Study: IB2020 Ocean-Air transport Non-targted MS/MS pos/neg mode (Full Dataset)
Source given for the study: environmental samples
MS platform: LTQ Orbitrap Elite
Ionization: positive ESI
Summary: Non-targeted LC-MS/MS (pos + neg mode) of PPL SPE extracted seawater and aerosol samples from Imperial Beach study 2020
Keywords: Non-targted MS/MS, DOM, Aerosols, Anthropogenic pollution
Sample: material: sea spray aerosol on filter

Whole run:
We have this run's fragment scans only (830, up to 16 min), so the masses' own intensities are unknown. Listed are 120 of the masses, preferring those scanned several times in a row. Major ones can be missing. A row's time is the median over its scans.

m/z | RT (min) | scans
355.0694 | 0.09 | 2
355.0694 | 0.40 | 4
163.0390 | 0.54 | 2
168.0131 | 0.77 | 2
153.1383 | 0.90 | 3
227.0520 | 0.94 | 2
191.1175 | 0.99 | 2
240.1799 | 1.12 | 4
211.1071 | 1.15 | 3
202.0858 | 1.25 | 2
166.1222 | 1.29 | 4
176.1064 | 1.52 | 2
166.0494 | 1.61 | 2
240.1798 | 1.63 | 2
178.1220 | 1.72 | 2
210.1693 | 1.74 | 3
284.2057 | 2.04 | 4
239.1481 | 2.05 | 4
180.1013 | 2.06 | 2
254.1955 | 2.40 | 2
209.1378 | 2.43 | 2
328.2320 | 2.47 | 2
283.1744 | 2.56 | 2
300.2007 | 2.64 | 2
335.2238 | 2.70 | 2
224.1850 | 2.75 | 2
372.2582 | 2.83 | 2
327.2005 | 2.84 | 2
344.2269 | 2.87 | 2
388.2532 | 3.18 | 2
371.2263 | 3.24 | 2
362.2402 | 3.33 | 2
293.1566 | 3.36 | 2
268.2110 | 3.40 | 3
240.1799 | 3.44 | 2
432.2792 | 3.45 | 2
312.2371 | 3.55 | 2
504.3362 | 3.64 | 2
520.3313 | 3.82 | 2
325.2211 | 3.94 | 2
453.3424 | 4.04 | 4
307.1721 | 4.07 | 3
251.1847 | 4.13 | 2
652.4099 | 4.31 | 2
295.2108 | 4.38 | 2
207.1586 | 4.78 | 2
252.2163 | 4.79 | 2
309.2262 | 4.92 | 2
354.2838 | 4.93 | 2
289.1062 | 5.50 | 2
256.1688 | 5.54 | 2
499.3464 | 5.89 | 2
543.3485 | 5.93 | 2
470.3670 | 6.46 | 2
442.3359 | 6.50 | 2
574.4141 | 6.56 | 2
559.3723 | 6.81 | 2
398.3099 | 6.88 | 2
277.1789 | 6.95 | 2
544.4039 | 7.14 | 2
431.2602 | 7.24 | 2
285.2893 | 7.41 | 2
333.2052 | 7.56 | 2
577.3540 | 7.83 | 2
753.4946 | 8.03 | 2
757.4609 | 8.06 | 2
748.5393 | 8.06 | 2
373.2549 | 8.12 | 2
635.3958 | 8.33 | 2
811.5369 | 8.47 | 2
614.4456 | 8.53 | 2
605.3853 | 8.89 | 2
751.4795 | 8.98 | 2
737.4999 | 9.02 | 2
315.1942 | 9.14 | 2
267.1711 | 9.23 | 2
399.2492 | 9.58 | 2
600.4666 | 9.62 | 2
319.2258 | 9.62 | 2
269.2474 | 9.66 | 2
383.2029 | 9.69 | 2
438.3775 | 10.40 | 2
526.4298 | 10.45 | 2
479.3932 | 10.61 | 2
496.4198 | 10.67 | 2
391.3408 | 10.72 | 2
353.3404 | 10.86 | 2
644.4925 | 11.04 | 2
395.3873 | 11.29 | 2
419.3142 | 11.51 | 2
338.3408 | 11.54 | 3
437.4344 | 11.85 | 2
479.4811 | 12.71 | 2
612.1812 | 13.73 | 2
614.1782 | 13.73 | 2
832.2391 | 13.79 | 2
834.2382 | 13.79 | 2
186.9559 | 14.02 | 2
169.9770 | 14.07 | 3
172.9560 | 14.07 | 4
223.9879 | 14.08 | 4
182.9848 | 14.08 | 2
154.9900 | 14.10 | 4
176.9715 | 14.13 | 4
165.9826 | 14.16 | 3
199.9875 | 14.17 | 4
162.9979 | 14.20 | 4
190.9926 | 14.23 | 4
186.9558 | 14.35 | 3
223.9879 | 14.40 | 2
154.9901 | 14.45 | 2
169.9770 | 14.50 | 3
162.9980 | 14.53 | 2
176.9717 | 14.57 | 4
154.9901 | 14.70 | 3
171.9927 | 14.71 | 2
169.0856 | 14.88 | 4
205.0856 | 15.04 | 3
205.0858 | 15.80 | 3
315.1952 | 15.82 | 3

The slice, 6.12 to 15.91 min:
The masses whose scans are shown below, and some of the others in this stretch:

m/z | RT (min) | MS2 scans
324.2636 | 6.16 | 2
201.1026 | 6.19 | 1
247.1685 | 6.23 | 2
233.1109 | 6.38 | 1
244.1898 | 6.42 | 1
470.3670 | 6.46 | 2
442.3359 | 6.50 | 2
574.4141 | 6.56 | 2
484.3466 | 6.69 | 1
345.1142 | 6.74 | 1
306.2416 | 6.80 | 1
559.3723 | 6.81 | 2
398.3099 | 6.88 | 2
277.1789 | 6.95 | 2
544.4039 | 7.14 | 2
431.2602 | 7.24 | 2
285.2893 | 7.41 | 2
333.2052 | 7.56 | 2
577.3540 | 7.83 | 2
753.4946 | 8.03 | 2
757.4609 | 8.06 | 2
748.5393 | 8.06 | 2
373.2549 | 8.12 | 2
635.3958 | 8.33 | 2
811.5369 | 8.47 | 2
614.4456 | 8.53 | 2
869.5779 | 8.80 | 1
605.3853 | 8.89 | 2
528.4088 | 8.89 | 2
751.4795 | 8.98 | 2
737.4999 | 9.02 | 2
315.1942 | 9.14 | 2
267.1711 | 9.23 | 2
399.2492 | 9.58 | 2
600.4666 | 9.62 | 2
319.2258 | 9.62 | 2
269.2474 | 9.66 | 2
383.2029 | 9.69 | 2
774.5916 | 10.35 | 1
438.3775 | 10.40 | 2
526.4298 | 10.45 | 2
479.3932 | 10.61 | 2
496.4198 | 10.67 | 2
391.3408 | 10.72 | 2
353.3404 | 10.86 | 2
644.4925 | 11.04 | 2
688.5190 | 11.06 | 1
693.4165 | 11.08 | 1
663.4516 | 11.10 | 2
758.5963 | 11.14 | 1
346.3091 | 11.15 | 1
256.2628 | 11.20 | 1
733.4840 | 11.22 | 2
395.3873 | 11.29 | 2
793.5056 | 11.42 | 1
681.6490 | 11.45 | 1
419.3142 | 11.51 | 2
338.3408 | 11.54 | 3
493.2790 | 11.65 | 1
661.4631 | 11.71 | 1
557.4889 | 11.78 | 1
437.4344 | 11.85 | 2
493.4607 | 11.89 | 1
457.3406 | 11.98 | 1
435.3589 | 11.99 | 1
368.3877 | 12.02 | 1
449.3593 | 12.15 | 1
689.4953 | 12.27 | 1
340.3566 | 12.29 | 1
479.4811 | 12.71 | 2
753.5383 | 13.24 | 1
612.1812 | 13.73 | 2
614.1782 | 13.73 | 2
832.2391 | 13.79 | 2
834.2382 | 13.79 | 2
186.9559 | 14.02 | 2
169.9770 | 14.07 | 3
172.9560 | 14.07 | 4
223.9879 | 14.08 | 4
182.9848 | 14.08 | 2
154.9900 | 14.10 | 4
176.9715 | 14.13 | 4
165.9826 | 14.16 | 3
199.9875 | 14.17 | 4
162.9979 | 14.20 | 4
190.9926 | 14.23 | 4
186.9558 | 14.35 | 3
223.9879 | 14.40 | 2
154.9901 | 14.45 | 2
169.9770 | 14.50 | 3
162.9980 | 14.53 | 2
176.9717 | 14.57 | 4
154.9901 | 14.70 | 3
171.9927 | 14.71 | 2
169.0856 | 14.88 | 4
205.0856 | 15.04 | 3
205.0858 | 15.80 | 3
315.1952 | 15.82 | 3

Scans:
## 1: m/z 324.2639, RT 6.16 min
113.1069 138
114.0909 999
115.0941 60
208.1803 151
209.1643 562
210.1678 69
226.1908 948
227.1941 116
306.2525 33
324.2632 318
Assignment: Likely formula C18H33N3O2 ([M+H]+, ion C18H34N3O2+). Confidence 0.76.
Possible structures for C18H33N3O2 [M+H]+ (probability): CCCCCC(=O)NCCCCCC(=O)NCCCCCC#N (in silico): 10% | other: 90%
Annotated peaks: 324.2632 = C18H34N3O2+ (precursor) | 226.1908 = C12H24N3O+ | 209.1643 = C12H21N2O+ | 208.1803 = C12H22N3+ | 114.0909 = C6H12NO+ | 113.1069 = C6H13N2+

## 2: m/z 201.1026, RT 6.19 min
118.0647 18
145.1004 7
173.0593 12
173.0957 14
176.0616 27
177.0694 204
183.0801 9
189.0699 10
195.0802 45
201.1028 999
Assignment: Reads as calcium adduct ion (CaC8H19NO2+). Confidence 0.55.

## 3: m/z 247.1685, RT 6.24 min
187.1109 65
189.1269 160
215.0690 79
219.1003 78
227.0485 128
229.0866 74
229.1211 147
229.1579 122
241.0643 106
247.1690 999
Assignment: Composition C16H23O2+; not identified further. A better scan would help confirm this.

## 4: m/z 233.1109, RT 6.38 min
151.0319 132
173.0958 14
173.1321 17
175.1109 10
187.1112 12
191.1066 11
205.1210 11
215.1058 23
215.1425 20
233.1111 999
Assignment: Small ions: 173.1321 C13H17+.

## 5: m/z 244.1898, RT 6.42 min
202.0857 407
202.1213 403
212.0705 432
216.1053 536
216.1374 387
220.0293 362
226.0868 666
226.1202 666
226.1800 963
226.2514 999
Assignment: Composition C13H26NO3+; not identified further. A better scan would help confirm this.

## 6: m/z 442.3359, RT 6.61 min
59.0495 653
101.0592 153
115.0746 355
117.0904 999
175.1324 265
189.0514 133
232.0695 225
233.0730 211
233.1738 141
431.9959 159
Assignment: Tentatively PPG (7), CC(O)COC(C)COC(C)COC(C)COC(C)COC(C)COC(C)CO or a related isomer (C21H44O8, [M+NH4]+). Confidence 0.58.
Possible structures for C21H44O8 [M+NH4]+ (probability): PPG (7), CC(O)COC(C)COC(C)COC(C)COC(C)COC(C)COC(C)CO: 36% | other: 64%
Annotated peaks: 233.1738 = C12H25O4+ | 175.1324 = C9H19O3+ | 117.0904 = C6H13O2+ | 115.0746 = C6H11O2+ | 101.0592 = C5H9O2+ | 59.0495 = C3H7O+

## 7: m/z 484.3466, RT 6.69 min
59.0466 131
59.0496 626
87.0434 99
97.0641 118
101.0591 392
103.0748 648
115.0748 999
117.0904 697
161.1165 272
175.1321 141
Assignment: Likely formula C23H46O9 ([M+NH4]+, ion C23H50NO9+). Confidence 0.73.
Annotated peaks: 175.1321 = C9H19O3+ | 161.1165 = C8H17O3+ | 117.0904 = C6H13O2+ | 115.0748 = C6H11O2+ | 103.0748 = C5H11O2+ | 101.0591 = C5H9O2+ | 97.0641 = C6H9O+ | 87.0434 = C4H7O2+ | 59.0496 = C3H7O+

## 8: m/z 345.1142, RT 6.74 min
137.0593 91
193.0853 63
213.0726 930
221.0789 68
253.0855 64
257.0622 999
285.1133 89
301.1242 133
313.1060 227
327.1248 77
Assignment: Candidate ion formulas, none certain: C19H21O4S+ 0.26. Neutral losses: CO2 to 301.1242, C5H8O4 to 213.0726. Small ions: 137.0593 C8H9O2+.

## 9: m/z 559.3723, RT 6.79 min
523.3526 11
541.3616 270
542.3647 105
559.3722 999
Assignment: Tentative composition C32H51N2O6+. Confidence 0.57.
Possible structures for C32H50N2O6 [M+H]+ (probability): CC1CC(C)CC(C)C(O)C(C#N)=CC=CCC(C2CCCC2C(=O)N2CCOCC2)OC(=O)CC(O)C(C)C1: 12% | CC1(C)CC(C(CC(=O)O)NC(=O)CON=C2C=C3CCC4C(CCC5(C)C4CCC5(C)O)C3(C)CC2)CCO1: 4% | other: 84%
Annotated peaks: 559.3722 = C32H51N2O6+ (precursor) | 541.3616 = C32H49N2O5+ | 523.3526 = C32H47N2O4+

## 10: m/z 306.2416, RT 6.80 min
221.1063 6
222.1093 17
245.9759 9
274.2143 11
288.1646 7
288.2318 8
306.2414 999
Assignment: Tentative composition C19H32NO2+.

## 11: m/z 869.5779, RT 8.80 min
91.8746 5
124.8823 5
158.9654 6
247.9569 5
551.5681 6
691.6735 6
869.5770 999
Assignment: Tentative composition C42H86NaO16+. This ion alone may not settle the call.

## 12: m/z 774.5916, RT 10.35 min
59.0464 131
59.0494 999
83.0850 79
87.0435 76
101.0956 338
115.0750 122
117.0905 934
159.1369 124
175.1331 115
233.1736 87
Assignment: Tentative composition C39H84NO13+. This spectrum alone may not be enough to confirm it. Confidence 0.67.
Annotated peaks: 233.1736 = C12H25O4+ | 175.1331 = C9H19O3+ | 159.1369 = C9H19O2+ | 117.0905 = C6H13O2+ | 115.0750 = C6H11O2+ | 101.0956 = C6H13O+ | 87.0435 = C4H7O2+ | 83.0850 = C6H11+ | 59.0494 = C3H7O+

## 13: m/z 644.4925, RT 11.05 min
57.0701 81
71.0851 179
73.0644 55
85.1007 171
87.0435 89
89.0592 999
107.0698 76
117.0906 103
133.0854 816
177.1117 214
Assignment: Tentatively CCCCCCCCCCCCOCCOCCOCCOCCOCCOCCOCCOCCOCCOCCO or a related isomer (C32H66O11, [M+NH4]+). Confidence 0.53. Class: Organooxygen compounds.
Annotated peaks: 177.1117 = C8H17O4+ | 133.0854 = C6H13O3+ | 117.0906 = C6H13O2+ | 107.0698 = C4H11O3+ | 89.0592 = C4H9O2+ | 87.0435 = C4H7O2+ | 85.1007 = C6H13+ | 73.0644 = C4H9O+ | 71.0851 = C5H11+ | 57.0701 = C4H9+

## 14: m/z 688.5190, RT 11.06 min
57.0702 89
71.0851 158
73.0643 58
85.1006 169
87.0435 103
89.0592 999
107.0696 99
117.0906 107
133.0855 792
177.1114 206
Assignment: Tentatively CCCCCCCCCCCCOCCOCCOCCOCCOCCOCCOCCOCCOCCOCCOCCO or a related isomer (C34H70O12, [M+NH4]+). Confidence 0.56. Class: Organooxygen compounds.
Annotated peaks: 177.1114 = C8H17O4+ | 133.0855 = C6H13O3+ | 117.0906 = C6H13O2+ | 107.0696 = C4H11O3+ | 89.0592 = C4H9O2+ | 87.0435 = C4H7O2+ | 85.1006 = C6H13+ | 73.0643 = C4H9O+ | 71.0851 = C5H11+ | 57.0702 = C4H9+

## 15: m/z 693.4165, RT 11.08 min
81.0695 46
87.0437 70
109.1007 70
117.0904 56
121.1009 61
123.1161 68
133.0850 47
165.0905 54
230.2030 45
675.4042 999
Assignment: Tentative composition C36H62NaO11+. Confidence 0.79.
Annotated peaks: 675.4042 = C36H60NaO10+ | 165.0905 = C10H13O2+ | 133.0850 = C6H13O3+ | 123.1161 = C9H15+ | 121.1009 = C9H13+ | 117.0904 = C6H13O2+ | 109.1007 = C8H13+ | 87.0437 = C4H7O2+ | 81.0695 = C6H9+

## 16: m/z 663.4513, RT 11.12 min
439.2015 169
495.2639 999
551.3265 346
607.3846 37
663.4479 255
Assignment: Likely Tris(2,4-di-tert-butylphenyl)phosphate, CC(C)(C)c1ccc(OP(=O)(Oc2ccc(C(C)(C)C)cc2C(C)(C)C)Oc2ccc(C(C)(C)C)cc2C(C)(C)C)c(C(C)(C)C)c1 (C42H63O4P, [M+H]+). Confidence 0.79. Class: Organic phosphoric acids and derivatives.
Possible structures for C42H63O4P [M+H]+ (probability): Tris(2,4-di-tert-butylphenyl)phosphate, CC(C)(C)c1ccc(OP(=O)(Oc2ccc(C(C)(C)C)cc2C(C)(C)C)Oc2ccc(C(C)(C)C)cc2C(C)(C)C)c(C(C)(C)C)c1: 79% | tris(3,5-ditert-butylphenyl) phosphate, CC(C)(C)c1cc(OP(=O)(Oc2cc(C(C)(C)C)cc(C(C)(C)C)c2)Oc2cc(C(C)(C)C)cc(C(C)(C)C)c2)cc(C(C)(C)C)c1: 4% | other: 17%
Annotated peaks: 663.4479 = C42H64O4P+ (precursor) | 551.3265 = C34H48O4P+ | 495.2639 = C30H40O4P+ | 439.2015 = C26H32O4P+

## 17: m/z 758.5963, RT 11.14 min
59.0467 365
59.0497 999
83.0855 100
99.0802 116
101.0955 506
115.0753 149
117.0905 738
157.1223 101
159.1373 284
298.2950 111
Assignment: Likely formula C39H80O12 ([M+NH4]+, ion C39H84NO12+). Confidence 0.84. Class: Organooxygen compounds. A better scan would help confirm this.
Possible structures for C39H80O12 [M+NH4]+ (probability): CCCCCCCCCCCCOCC(C)OCC(C)OCC(C)OCC(C)OCC(C)OCCOCCOCCOCCOCCOCCO: 39% | other: 61%
Annotated peaks: 159.1373 = C9H19O2+ | 157.1223 = C9H17O2+ | 117.0905 = C6H13O2+ | 115.0753 = C6H11O2+ | 101.0955 = C6H13O+ | 99.0802 = C6H11O+ | 83.0855 = C6H11+ | 59.0497 = C3H7O+

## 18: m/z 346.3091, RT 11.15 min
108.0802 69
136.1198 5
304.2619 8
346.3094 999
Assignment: Likely formula C23H39NO ([M+H]+, ion C23H40NO+). Confidence 0.74. Class: Benzene and substituted derivatives.
Possible structures for C23H39NO [M+H]+ (probability): N-(4-methylphenyl)hexadecanamide, CCCCCCCCCCCCCCCC(=O)Nc1ccc(C)cc1: 37% | N-(2-methylphenyl)hexadecanamide, CCCCCCCCCCCCCCCC(=O)Nc1ccccc1C: 3% | other: 60%
Annotated peaks: 346.3094 = C23H40NO+ (precursor) | 304.2619 = C20H34NO+ | 108.0802 = C7H10N+

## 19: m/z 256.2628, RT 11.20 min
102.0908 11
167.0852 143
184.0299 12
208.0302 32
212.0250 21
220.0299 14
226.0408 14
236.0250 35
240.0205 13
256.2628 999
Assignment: Tentative composition C16H34NO+. Possibly formed in the source.

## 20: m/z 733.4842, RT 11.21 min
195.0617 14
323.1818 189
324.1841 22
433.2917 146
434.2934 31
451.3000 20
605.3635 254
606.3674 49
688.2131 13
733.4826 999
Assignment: Likely formula C40H70O10 ([M+Na]+, ion C40H70NaO10+). Confidence 0.89.
Annotated peaks: 733.4826 = C40H70NaO10+ (precursor) | 605.3635 = C32H54NaO9+ | 433.2917 = C24H42NaO5+ | 323.1818 = C16H28NaO5+ | 195.0617 = C8H12NaO4+

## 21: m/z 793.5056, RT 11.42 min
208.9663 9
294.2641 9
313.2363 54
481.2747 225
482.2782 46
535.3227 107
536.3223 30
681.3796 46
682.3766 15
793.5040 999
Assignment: Tentative composition C42H74NaO12+. Confidence 0.58.
Possible structures for C42H74O12 [M+Na]+ (probability): CCCCC(CC)COC(=O)CCCCC(=O)OCC(C)COC(=O)CCCCC(=O)OCC(C)COC(=O)CCCCC(=O)OCC(CC)CCCC (in silico): 11% | other: 89%
Annotated peaks: 793.5040 = C42H74NaO12+ (precursor) | 681.3796 = C34H58NaO12+ | 535.3227 = C28H48NaO8+ | 481.2747 = C24H42NaO8+ | 313.2363 = C18H33O4+

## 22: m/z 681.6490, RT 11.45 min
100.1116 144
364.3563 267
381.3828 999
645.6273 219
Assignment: Tentatively CCCCCCC(O)CCCCCCCCCCC(=O)NCCCCCCNC(=O)CCCCCCCCCCC(O)CCCCCC or a related isomer (C42H84N2O4, [M+H]+). Confidence 0.59. Class: Fatty Acyls.
Annotated peaks: 645.6273 = C42H81N2O2+ | 381.3828 = C24H49N2O+ | 364.3563 = C24H46NO+ | 100.1116 = C6H14N+

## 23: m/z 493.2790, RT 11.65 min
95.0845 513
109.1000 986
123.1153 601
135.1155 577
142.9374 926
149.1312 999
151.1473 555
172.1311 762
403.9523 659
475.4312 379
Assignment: Tentative composition C27H41O8+. A better scan would help confirm this.

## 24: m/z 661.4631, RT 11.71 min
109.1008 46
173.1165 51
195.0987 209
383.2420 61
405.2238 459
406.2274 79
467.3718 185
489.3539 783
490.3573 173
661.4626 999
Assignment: Tentative composition C37H66NaO8+.
Annotated peaks: 661.4626 = C37H66NaO8+ (precursor) | 489.3539 = C28H50NaO5+ | 467.3718 = C28H51O5+ | 405.2238 = C21H34NaO6+ | 383.2420 = C21H35O6+ | 195.0987 = C9H16NaO3+ | 173.1165 = C9H17O3+ | 109.1008 = C8H13+

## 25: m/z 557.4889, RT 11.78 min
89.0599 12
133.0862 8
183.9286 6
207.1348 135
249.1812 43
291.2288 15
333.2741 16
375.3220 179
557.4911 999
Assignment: Candidate ion formulas, none certain: C35H66NaO3+ 0.09.

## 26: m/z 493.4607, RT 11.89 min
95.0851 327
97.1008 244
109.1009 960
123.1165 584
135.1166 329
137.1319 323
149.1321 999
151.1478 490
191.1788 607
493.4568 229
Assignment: Candidate ion formulas, none certain: C32H61O3+ 0.66. If C32H61O3+: assigned product ions: 191.1788 C14H23+, 151.1478 C11H19+, 149.1321 C11H17+, 137.1319 C10H17+, 135.1166 C10H15+, 123.1165 C9H15+, 109.1009 C8H13+, 97.1008 C7H13+, 95.0851 C7H11+.

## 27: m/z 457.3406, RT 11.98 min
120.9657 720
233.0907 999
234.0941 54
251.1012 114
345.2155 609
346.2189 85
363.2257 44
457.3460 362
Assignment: C24H51O4P, seen as [M+Na]+. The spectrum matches Tris(2-ethylhexyl)phosphate, CCCCC(CC)COP(=O)(OCC(CC)CCCC)OCC(CC)CCCC (MSI level 2).
Annotated peaks: 345.2155 = C16H35NaO4P+ | 233.0907 = C8H19NaO4P+

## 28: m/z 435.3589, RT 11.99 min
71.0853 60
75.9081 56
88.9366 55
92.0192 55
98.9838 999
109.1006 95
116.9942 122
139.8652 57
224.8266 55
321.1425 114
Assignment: Comes out with scan 27, and the two masses fit one molecule, C24H51O4P, as [M+Na]+ there and [M+H]+ here. Tentatively Tris(2-ethylhexyl)phosphate, CCCCC(CC)COP(=O)(OCC(CC)CCCC)OCC(CC)CCCC or a related isomer (C24H51O4P, [M+H]+). Confidence 0.60. Class: Organic phosphoric acids and derivatives.
Possible structures for C24H51O4P [M+H]+ (probability): Tris(2-ethylhexyl)phosphate, CCCCC(CC)COP(=O)(OCC(CC)CCCC)OCC(CC)CCCC: 39% | other: 61%
Annotated peaks: 109.1006 = C8H13+ | 98.9838 = H4O4P+ | 71.0853 = C5H11+

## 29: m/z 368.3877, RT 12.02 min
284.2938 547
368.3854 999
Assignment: Composition C24H50NO+; not identified further. A better scan would help confirm this. Confidence 0.97.
Annotated peaks: 368.3854 = C24H50NO+ (precursor) | 284.2938 = C18H38NO+

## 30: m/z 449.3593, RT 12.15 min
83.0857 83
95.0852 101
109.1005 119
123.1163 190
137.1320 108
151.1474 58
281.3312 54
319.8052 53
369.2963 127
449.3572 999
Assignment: Likely formula C26H50O4 ([M+Na]+, ion C26H50NaO4+). Confidence 0.89. Class: Fatty Acyls. This ion alone may not settle the call.
Annotated peaks: 449.3572 = C26H50NaO4+ (precursor) | 369.2963 = C20H42NaO4+ | 151.1474 = C11H19+ | 137.1320 = C10H17+ | 123.1163 = C9H15+ | 109.1005 = C8H13+ | 95.0852 = C7H11+ | 83.0857 = C6H11+

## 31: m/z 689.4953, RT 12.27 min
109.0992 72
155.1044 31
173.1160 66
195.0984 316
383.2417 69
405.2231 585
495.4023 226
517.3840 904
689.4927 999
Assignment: Tentative composition C39H70NaO8+.
Annotated peaks: 689.4927 = C39H70NaO8+ (precursor) | 517.3840 = C30H54NaO5+ | 495.4023 = C30H55O5+ | 405.2231 = C21H34NaO6+ | 383.2417 = C21H35O6+ | 195.0984 = C9H16NaO3+ | 173.1160 = C9H17O3+

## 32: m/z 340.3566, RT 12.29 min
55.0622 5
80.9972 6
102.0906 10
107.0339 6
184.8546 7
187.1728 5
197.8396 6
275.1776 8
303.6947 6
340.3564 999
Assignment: Tentative composition C22H46NO+. A better scan would help confirm this.

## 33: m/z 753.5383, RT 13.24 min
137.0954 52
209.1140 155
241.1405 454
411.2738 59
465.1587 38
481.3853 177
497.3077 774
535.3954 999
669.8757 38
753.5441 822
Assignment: Candidate ion formulas, none certain: C41H79NaO8P+ 0.59. If right, neutral C41H79O8P, [M+Na]+. If C41H79NaO8P+: fragments: 481.3853 C27H54NaO5+, 241.1405 C11H22NaO4+, 209.1140 C10H18NaO3+, 137.0954 C9H13O+.

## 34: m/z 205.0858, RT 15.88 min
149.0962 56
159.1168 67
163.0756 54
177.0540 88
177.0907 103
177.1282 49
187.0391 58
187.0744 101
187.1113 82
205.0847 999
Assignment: Tentative composition C12H13O3+. A better scan would help confirm this. Confidence 0.89.
Annotated peaks: 205.0847 = C12H13O3+ (precursor) | 187.0744 = C12H11O2+ | 177.0907 = C11H13O2+ | 177.0540 = C10H9O3+ | 163.0756 = C10H11O2+ | 149.0962 = C10H13O+

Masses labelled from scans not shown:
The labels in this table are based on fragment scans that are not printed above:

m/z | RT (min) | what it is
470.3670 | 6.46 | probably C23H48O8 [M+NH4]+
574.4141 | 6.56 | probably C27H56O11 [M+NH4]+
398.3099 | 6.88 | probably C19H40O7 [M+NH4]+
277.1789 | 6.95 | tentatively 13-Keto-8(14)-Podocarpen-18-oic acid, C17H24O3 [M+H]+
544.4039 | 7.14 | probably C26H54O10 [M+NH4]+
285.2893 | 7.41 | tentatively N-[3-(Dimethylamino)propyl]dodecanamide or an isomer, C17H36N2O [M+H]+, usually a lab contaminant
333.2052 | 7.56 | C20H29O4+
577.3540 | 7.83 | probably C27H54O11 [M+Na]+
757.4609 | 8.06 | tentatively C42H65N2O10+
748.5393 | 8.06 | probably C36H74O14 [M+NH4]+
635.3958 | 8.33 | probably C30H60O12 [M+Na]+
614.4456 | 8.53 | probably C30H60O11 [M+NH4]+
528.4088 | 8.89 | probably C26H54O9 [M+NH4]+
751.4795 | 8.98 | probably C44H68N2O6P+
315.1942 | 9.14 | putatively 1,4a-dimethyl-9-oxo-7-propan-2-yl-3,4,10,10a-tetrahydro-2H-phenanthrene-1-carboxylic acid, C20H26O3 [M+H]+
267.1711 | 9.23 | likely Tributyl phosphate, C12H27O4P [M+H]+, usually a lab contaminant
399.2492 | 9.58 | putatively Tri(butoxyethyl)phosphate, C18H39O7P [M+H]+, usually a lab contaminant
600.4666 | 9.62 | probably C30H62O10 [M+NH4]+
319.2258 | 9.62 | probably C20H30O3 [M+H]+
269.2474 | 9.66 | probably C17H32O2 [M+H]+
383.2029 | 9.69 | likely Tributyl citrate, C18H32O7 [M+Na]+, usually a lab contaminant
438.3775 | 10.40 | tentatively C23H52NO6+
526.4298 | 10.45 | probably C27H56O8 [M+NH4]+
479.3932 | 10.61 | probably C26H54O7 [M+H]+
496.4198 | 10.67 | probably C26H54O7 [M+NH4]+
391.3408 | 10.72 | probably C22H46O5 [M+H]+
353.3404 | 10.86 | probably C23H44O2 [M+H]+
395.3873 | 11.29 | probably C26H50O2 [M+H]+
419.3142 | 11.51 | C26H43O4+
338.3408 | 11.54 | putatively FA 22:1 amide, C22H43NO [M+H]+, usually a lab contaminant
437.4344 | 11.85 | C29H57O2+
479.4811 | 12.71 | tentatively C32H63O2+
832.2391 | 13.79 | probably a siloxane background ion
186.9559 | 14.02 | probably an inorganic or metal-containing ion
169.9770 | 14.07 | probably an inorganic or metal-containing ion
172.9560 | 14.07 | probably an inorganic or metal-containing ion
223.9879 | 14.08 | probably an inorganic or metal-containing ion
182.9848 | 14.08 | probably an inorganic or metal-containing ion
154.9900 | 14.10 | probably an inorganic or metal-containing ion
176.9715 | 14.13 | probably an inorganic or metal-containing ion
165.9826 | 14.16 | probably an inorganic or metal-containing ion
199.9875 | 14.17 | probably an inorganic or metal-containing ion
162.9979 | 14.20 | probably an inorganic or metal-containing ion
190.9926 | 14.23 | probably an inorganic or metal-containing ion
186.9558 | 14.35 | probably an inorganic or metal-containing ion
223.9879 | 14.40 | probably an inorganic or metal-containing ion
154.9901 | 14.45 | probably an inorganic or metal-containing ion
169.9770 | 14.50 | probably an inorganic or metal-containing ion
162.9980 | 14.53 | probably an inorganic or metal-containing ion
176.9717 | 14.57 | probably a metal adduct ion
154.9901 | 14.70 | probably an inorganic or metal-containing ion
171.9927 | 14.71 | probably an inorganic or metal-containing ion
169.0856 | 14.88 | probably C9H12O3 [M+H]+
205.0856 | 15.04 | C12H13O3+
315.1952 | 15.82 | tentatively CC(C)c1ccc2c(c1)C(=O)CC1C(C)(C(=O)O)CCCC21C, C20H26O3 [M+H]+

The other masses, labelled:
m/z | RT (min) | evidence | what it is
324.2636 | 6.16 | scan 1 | probably C18H33N3O2 [M+H]+
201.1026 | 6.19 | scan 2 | probably a calcium adduct ion
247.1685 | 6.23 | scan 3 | probably C16H23O2+
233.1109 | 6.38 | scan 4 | unknown
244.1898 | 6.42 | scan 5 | probably C13H26NO3+
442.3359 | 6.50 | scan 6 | tentatively PPG (7) or an isomer, C21H44O8 [M+NH4]+, usually a lab contaminant
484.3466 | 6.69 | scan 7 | probably C23H46O9 [M+NH4]+
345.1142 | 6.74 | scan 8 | unknown
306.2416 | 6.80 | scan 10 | tentatively C19H32NO2+
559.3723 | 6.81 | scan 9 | tentatively C32H51N2O6+
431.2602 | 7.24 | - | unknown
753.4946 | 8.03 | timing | probably [M+Na]+ of the molecule that gives 748.5393 (C36H74O14)
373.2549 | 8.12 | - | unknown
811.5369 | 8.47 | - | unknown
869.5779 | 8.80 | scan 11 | tentatively C42H86NaO16+
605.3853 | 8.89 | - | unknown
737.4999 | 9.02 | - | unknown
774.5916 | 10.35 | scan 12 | tentatively C39H84NO13+
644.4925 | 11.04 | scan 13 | tentatively CCCCCCCCCCCCOCCOCCOCCOCCOCCOCCOCCOCCOCCOCCO or an isomer, C32H66O11 [M+NH4]+, usually a lab contaminant
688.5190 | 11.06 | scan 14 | tentatively CCCCCCCCCCCCOCCOCCOCCOCCOCCOCCOCCOCCOCCOCCOCCO or an isomer, C34H70O12 [M+NH4]+, usually a lab contaminant
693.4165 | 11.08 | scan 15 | tentatively C36H62NaO11+
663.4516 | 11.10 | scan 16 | likely Tris(2,4-di-tert-butylphenyl)phosphate, C42H63O4P [M+H]+, usually a lab contaminant
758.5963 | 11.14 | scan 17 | probably C39H80O12 [M+NH4]+
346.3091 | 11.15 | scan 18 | probably C23H39NO [M+H]+
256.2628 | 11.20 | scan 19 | tentatively C16H34NO+
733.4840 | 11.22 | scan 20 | probably C40H70O10 [M+Na]+
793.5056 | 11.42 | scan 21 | tentatively C42H74NaO12+
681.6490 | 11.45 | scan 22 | tentatively CCCCCCC(O)CCCCCCCCCCC(=O)NCCCCCCNC(=O)CCCCCCCCCCC(O)CCCCCC or an isomer, C42H84N2O4 [M+H]+, usually a lab contaminant
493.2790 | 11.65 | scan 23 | tentatively C27H41O8+
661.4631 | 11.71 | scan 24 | tentatively C37H66NaO8+
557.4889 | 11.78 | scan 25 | unknown
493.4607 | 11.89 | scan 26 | unknown
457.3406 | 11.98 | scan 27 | putatively Tris(2-ethylhexyl)phosphate, C24H51O4P [M+Na]+, usually a lab contaminant
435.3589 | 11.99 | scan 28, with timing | probably [M+H]+ of the molecule that gives 457.3406 (putatively Tris(2-ethylhexyl)phosphate), usually a lab contaminant
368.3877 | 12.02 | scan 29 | probably C24H50NO+
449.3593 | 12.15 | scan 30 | probably C26H50O4 [M+Na]+
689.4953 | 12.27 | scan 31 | tentatively C39H70NaO8+
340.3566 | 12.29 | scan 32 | tentatively C22H46NO+
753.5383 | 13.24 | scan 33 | unknown
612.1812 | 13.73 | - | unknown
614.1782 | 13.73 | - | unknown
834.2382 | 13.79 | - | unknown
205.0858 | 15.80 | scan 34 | tentatively C12H13O3+

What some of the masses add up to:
- At 8.06 min, 2 masses probably come from one molecule, C36H74O14: 748.5393 [M+NH4]+ and 753.4946 [M+Na]+.
- At 11.98 min, 2 masses probably come from one molecule, putatively Tris(2-ethylhexyl)phosphate (C24H51O4P), usually a lab contaminant: 457.3406 [M+Na]+ and 435.3589 [M+H]+.